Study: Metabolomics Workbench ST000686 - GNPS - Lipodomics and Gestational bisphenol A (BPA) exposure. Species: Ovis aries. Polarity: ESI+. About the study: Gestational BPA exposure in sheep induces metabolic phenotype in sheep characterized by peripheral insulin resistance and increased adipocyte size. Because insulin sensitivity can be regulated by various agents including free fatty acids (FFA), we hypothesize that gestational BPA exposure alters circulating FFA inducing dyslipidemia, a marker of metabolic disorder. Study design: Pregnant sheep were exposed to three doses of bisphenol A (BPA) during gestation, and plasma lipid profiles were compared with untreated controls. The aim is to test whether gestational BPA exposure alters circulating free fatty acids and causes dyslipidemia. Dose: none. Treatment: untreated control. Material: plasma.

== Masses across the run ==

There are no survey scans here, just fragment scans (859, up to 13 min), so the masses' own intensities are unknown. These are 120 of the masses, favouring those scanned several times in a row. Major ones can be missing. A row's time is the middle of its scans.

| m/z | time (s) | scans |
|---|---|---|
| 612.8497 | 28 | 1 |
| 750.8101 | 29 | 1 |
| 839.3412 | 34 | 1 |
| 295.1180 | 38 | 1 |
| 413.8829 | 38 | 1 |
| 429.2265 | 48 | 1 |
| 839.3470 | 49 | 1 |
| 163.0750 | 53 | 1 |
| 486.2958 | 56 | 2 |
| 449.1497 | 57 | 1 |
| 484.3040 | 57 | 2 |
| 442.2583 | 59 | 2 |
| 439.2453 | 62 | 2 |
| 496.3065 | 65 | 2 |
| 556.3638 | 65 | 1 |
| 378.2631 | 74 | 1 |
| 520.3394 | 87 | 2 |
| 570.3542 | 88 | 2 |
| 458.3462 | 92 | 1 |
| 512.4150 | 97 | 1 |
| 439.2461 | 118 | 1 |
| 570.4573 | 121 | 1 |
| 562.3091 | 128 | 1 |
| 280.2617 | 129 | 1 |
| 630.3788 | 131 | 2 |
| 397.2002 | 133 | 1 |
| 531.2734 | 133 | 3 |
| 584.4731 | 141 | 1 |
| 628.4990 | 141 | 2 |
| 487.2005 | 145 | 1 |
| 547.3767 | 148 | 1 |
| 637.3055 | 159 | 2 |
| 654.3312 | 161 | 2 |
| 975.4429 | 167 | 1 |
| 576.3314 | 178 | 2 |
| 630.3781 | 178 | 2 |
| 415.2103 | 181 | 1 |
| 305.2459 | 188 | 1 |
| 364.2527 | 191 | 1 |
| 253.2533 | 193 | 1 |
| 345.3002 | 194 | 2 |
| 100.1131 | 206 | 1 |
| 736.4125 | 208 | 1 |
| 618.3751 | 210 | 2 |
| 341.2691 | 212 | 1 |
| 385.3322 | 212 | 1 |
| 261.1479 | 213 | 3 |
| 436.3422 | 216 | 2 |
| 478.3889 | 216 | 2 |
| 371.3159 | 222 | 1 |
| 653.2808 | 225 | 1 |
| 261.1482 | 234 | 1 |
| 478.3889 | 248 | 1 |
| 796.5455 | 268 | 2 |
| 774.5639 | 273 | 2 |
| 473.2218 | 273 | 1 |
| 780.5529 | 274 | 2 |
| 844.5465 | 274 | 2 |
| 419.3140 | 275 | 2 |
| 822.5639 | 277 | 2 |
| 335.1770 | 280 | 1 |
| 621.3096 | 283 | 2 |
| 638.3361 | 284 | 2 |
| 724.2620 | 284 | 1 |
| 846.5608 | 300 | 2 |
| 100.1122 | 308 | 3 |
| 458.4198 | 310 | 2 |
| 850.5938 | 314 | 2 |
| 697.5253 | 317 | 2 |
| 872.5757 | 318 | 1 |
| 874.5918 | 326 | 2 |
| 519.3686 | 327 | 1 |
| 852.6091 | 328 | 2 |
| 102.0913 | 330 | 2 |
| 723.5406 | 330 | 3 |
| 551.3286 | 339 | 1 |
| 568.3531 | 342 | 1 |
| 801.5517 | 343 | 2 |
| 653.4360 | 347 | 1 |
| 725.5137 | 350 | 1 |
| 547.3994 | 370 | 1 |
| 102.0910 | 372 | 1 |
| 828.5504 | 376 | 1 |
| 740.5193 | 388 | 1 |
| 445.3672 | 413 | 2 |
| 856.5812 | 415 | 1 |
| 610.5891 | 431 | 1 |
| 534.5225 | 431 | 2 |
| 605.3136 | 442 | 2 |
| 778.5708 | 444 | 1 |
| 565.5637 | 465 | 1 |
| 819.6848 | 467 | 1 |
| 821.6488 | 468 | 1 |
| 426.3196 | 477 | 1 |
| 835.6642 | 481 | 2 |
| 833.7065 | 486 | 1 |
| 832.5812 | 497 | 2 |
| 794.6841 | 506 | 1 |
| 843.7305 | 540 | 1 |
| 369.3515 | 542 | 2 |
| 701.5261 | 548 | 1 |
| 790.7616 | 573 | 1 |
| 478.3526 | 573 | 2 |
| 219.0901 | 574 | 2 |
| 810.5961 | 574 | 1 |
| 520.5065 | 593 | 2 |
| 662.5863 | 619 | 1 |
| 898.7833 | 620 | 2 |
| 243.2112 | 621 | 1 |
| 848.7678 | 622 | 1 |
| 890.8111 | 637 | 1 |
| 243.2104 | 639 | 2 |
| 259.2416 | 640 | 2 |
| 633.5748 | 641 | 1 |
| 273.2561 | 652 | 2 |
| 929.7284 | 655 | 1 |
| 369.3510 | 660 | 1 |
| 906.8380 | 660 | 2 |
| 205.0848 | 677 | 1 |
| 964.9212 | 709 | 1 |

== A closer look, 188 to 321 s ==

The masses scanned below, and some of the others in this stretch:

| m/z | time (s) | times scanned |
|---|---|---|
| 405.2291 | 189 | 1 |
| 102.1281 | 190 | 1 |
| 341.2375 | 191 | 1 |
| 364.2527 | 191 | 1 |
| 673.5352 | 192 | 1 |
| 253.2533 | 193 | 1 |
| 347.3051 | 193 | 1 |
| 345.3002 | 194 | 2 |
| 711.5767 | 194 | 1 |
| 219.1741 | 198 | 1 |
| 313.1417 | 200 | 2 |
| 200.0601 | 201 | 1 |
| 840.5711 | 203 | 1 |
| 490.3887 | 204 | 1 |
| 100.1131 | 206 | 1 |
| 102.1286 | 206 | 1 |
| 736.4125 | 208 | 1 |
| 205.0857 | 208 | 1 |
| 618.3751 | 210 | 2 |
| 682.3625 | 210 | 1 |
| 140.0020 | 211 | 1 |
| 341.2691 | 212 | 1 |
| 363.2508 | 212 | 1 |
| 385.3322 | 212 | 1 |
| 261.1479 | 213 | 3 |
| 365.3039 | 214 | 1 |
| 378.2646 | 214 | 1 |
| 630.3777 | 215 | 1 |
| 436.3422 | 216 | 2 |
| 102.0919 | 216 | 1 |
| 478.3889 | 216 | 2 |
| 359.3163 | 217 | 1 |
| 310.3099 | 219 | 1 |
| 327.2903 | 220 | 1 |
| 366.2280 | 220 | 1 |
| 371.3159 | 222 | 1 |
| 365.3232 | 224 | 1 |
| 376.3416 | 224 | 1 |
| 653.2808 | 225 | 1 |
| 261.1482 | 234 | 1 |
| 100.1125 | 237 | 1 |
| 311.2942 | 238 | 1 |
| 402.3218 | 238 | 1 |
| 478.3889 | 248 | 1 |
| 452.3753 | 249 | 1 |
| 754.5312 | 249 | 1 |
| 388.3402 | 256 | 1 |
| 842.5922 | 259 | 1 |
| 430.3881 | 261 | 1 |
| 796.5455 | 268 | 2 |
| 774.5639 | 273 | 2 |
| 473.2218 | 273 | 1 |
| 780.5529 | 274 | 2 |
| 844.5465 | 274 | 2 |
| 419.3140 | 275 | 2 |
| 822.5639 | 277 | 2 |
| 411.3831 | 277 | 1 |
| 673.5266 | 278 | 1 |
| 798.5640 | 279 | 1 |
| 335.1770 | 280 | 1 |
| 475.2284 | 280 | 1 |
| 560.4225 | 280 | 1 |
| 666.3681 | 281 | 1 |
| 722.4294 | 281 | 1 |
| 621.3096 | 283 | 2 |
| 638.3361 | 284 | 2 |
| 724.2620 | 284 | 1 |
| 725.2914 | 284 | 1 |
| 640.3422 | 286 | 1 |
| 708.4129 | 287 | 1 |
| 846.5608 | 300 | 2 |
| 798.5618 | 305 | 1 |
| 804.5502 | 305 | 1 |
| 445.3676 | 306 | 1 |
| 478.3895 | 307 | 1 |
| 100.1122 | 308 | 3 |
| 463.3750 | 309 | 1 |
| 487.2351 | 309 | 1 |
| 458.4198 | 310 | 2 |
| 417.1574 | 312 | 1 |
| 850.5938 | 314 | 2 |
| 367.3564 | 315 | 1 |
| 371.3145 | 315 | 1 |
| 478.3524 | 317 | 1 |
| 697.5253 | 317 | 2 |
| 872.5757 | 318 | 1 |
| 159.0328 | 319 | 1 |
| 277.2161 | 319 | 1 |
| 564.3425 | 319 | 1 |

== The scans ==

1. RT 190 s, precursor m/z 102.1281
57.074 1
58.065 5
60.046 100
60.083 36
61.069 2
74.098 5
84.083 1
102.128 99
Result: Best ion formula, uncertain: C6H16N+.

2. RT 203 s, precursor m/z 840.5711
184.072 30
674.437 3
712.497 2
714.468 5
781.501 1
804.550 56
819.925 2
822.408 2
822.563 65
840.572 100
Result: Losses from the precursor: H2O to 822.563, 2 H2O to 804.550. No formula scored well. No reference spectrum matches.

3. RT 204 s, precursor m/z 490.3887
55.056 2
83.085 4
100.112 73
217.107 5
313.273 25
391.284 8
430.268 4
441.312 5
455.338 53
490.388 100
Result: Ion C30H52NO4+, likely [M+H]+ of C30H51NO4; structure open.

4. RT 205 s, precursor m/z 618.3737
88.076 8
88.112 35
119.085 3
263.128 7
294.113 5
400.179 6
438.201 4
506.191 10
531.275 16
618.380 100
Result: By mass alone: 88.112 C5H14N+, 88.076 C4H10NO+. No formula scored well. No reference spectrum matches.

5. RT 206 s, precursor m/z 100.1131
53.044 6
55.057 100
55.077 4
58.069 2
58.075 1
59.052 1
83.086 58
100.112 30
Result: Losses from the precursor: NH3 to 83.086. By mass alone: 83.086 C6H11+. No formula scored well. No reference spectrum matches.

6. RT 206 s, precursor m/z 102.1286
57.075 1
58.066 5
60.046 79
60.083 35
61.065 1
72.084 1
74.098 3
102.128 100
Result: Losses from the precursor: C3H6 to 60.083. Best ion formula, uncertain: C6H16N+.

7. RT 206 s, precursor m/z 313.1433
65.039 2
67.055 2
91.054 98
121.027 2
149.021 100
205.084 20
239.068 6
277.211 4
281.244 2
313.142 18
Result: Composition C19H21O4+; not identified further.

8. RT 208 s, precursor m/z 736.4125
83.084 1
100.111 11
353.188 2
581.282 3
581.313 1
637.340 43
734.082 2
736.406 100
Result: By mass alone: 100.111 C6H14N+. Candidate ion formulas, none certain: C35H62NO15+, score 0.21. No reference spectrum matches.

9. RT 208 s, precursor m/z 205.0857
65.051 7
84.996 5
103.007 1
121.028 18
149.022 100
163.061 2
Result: Fragment formulas: 149.022 C8H5O3+, 121.028 C7H5O2+. Ion C12H13O3+, likely [M+H]+ of C12H12O3; structure open.
Candidates for C12H14O4 [M+H-H2O]+, with the chance of each:
- Diethyl phthalate, CCOC(=O)c1ccccc1C(=O)OCC (14%)
- not listed (86%)

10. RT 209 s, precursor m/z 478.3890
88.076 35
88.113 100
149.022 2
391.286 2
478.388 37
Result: Best ion formula, uncertain: C29H52NO4+.

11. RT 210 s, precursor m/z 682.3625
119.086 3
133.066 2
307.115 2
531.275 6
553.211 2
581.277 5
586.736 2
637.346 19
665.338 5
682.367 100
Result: Losses from the precursor: NH3 to 665.338. By mass alone: 119.086 C9H11+. No formula scored well. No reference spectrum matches.

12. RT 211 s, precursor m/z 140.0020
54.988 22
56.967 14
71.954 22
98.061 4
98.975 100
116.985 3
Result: Reads as inorganic or metal-containing ion. A better scan would help confirm this.

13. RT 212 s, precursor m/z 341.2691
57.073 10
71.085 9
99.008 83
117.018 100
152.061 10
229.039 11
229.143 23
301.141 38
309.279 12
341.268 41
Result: [M+H]+ of C20H36O4, probably Bis(2-ethylhexyl), CCCCC(CC)COC(=O)C=CC(=O)OCC(CC)CCCC.
Candidates for C20H36O4 [M+H]+, with the chance of each:
- Bis(2-ethylhexyl), CCCCC(CC)COC(=O)C=CC(=O)OCC(CC)CCCC (75%)
- not listed (25%)

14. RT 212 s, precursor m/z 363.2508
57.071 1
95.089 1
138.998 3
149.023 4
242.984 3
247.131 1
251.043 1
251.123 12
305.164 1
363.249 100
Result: Elutes with scan 13, and together they fit one molecule, C20H36O4, as [M+H]+ there and [M+Na]+ here. That would make the ion C20H36NaO4+.

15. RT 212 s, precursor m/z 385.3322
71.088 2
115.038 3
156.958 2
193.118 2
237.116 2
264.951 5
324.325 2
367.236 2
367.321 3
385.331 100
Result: Losses from the precursor: H2O to 367.321. No formula scored well. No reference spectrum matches.

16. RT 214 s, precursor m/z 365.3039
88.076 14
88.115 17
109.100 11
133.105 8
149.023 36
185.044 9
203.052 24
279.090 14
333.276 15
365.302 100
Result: By mass alone: 88.076 C4H10NO+. No formula scored well. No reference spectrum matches.

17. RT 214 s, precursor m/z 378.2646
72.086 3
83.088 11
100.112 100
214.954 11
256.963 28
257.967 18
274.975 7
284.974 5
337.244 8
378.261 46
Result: Ion C22H36NO4+, likely [M+H]+ of C22H35NO4; structure open.

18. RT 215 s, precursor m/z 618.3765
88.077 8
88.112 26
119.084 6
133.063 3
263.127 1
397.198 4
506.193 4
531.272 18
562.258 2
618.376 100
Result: By mass alone: 88.112 C5H14N+, 88.077 C4H10NO+. No formula scored well. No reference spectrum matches.

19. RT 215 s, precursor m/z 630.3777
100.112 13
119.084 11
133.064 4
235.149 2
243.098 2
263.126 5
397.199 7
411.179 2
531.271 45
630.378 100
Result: By mass alone: 100.112 C6H14N+. Candidate ion formulas, none certain: C32H57NO9P+, score 0.24; C39H52NO6+, score 0.16. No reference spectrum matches.

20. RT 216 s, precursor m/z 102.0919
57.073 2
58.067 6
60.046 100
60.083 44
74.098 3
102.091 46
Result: Best ion formula, uncertain: C5H12NO+.

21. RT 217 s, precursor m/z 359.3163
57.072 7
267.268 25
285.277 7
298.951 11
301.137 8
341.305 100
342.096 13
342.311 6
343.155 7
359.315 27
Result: Losses from the precursor: H2O to 341.305. Assigned ions: 341.305 C21H41O3+, 285.277 C18H37O2+, 267.268 C18H35O+. Likely the lipid MG 18:0 (C21H42O4, [M+H]+).

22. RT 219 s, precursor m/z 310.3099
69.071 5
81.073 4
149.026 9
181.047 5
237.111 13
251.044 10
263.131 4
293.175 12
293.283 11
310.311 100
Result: Losses from the precursor: NH3 to 293.283. Best ion formula, uncertain: C20H40NO+.

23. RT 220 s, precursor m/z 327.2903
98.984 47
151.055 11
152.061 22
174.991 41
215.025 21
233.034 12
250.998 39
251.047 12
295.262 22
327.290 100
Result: No formula scored well. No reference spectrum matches.

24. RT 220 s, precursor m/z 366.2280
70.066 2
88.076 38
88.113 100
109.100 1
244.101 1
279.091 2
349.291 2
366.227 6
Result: Candidate ion formulas, none certain: C20H32NO5+, score 0.70. If C20H32NO5+: assigned product ions: 88.113 C5H14N+, 88.076 C4H10NO+. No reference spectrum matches.

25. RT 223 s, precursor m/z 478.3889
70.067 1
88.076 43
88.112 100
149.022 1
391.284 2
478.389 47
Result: Best ion formula, uncertain: C29H52NO4+. A better scan would help confirm this.

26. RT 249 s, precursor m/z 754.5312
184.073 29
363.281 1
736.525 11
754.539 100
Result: Losses from the precursor: H2O to 736.525. Best ion formula, uncertain: C42H77NO8P+.

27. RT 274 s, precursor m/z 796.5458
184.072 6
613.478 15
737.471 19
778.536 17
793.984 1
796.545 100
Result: Losses from the precursor: H2O to 778.536, C3H9N to 737.471. Tentatively the lipid PC 34:2;O (C42H80NO9P, [M+Na]+). Another ion of the same compound would help confirm this.

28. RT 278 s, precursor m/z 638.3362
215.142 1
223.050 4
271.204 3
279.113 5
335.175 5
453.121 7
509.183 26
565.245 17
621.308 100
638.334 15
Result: Losses from the precursor: NH3 to 621.308. Best ion formula, uncertain: C33H54NO7P2+.
Candidates for C33H50O7P2 [M+NH4]+, with the chance of each:
- CC(C)(C)c1ccc(OP2OCC3(CO2)COP(=O)(Oc2ccc(C(C)(C)C)cc2C(C)(C)C)OC3)c(C(C)(C)C)c1 (39%)
- not listed (61%)

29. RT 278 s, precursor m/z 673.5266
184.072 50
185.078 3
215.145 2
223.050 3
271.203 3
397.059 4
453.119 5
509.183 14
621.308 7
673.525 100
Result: Fragments are those of a sphingomyelin. Mass fits SM 32:2;O2, C37H73N2O6P, as [M+H]+. Sum composition; the individual chains are not resolved.

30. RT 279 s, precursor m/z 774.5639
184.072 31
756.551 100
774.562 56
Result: Losses from the precursor: H2O to 756.551. Fragments: 756.551 C42H79NO8P+, 184.072 C5H15NO4P+. Likely the lipid PC 34:2;O (C42H80NO9P, [M+H]+).

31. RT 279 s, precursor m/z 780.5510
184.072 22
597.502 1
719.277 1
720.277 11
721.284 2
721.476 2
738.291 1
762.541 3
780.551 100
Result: Losses from the precursor: H2O to 762.541. Likely the lipid PC 36:5 (C44H78NO8P, [M+H]+).

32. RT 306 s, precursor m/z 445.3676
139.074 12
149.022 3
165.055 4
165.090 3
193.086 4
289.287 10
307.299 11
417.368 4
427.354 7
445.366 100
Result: Fragments: 427.354 C29H47O2+, 307.299 C21H39O+, 289.287 C21H37+, 139.074 C8H11O2+. Composition C29H49O3+; not identified further.

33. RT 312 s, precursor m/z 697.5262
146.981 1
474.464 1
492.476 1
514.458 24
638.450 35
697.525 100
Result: [M+Na]+ of SM 32:1;O2, C37H75N2O6P.

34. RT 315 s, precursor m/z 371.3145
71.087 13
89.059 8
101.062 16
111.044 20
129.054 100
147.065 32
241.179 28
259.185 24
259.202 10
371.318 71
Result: Ion C22H43O4+, likely [M+H]+ of C22H42O4; structure open.

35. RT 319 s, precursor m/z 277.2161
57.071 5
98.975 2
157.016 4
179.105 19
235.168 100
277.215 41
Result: Ion C18H29O2+, likely [M+H]+ of C18H28O2; structure open.

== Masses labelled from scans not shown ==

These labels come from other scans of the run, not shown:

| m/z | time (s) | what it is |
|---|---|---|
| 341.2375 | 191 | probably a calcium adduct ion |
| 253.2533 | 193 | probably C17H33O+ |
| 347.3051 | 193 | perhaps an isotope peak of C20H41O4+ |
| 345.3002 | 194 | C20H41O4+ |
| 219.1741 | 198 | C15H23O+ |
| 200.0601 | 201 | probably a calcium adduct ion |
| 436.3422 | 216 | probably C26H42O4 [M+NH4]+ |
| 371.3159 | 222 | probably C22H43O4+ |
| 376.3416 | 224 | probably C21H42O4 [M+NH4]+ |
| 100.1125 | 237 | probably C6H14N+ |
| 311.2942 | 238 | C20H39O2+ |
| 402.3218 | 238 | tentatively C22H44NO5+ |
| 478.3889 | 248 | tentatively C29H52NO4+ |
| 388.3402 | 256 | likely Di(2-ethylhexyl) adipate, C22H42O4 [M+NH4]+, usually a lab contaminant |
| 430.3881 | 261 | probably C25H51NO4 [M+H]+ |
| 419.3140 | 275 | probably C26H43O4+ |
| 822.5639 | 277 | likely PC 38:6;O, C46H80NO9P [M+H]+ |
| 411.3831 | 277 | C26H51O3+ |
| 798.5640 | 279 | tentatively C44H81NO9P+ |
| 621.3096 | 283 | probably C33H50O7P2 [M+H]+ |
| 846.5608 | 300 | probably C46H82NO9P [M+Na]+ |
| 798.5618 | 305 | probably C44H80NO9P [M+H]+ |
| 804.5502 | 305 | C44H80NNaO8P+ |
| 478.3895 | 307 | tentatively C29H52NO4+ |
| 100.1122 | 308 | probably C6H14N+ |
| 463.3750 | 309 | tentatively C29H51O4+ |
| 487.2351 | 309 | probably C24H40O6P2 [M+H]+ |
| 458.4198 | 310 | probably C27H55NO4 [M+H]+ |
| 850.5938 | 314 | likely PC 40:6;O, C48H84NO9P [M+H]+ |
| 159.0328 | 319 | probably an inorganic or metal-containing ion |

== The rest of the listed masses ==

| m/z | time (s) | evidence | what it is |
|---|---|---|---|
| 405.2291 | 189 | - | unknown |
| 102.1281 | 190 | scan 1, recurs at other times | tentatively C6H16N+ (perhaps background, or a peak's tail) |
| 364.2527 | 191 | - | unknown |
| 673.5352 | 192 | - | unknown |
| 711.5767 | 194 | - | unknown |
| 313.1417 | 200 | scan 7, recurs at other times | C19H21O4+ (perhaps background, or a peak's tail) |
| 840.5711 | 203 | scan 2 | unknown |
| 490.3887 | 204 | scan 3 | probably C30H51NO4 [M+H]+ |
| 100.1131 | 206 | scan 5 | unknown |
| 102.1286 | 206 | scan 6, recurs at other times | tentatively C6H16N+ (perhaps background, or a peak's tail) |
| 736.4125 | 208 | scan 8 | unknown |
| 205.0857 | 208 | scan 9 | probably C12H12O3 [M+H]+ |
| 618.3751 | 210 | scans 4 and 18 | unknown |
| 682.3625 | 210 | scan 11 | unknown |
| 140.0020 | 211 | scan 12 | probably an inorganic or metal-containing ion |
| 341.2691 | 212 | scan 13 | likely Bis(2-ethylhexyl), C20H36O4 [M+H]+, usually a lab contaminant |
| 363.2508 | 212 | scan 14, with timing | probably [M+Na]+ of the molecule that gives 341.2691 (likely Bis(2-ethylhexyl)), usually a lab contaminant |
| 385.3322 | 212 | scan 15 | unknown |
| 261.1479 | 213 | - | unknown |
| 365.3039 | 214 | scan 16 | unknown |
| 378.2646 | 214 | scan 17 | probably C22H35NO4 [M+H]+ |
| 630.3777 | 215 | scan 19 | unknown |
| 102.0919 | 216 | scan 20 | tentatively C5H12NO+ |
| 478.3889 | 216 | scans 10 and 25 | tentatively C29H52NO4+ |
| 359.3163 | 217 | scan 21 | likely MG 18:0, C21H42O4 [M+H]+ |
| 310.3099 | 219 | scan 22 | tentatively C20H40NO+ |
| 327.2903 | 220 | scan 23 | unknown |
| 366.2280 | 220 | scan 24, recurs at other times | unknown (perhaps background, or a peak's tail) |
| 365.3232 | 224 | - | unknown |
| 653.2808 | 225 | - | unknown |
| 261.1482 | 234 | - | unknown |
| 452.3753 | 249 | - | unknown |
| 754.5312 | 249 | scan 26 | tentatively C42H77NO8P+ |
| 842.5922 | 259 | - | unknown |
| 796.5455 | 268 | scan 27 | tentatively PC 34:2;O, C42H80NO9P [M+Na]+ |
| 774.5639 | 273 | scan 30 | likely PC 34:2;O, C42H80NO9P [M+H]+ |
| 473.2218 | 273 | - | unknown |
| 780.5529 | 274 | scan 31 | likely PC 36:5, C44H78NO8P [M+H]+ |
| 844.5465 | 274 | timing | probably [M+Na]+ of the molecule that gives 822.5639 (likely PC 38:6;O) |
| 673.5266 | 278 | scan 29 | SM 32:2;O2, C37H73N2O6P [M+H]+ |
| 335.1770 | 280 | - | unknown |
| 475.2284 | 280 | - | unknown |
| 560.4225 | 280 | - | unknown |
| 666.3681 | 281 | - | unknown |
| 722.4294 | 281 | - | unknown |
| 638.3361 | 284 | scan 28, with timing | probably [M+NH4]+ of the molecule that gives 621.3096 (C33H50O7P2) |
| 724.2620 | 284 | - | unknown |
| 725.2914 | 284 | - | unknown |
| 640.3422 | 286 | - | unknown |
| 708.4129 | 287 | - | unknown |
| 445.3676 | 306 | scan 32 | C29H49O3+ |
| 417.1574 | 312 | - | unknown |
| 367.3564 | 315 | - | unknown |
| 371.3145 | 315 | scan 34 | probably C22H42O4 [M+H]+ |
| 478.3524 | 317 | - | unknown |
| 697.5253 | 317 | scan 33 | SM 32:1;O2, C37H75N2O6P [M+Na]+ |
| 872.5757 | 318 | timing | probably [M+Na]+ of the molecule that gives 850.5938 (likely PC 40:6;O) |
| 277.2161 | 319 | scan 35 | probably C18H28O2 [M+H]+ |
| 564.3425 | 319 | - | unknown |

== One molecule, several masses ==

- At 212 s, 2 masses probably come from one molecule, likely Bis(2-ethylhexyl) (C20H36O4), usually a lab contaminant: 341.2691 [M+H]+ and 363.2508 [M+Na]+.
- At 277 s, 2 masses probably come from one molecule, likely PC 38:6;O (C46H80NO9P): 822.5639 [M+H]+ and 844.5465 [M+Na]+.
- At 283 s, 2 masses probably come from one molecule, C33H50O7P2: 621.3096 [M+H]+ and 638.3361 [M+NH4]+.
- At 314 s, 2 masses probably come from one molecule, likely PC 40:6;O (C48H84NO9P): 850.5938 [M+H]+ and 872.5757 [M+Na]+.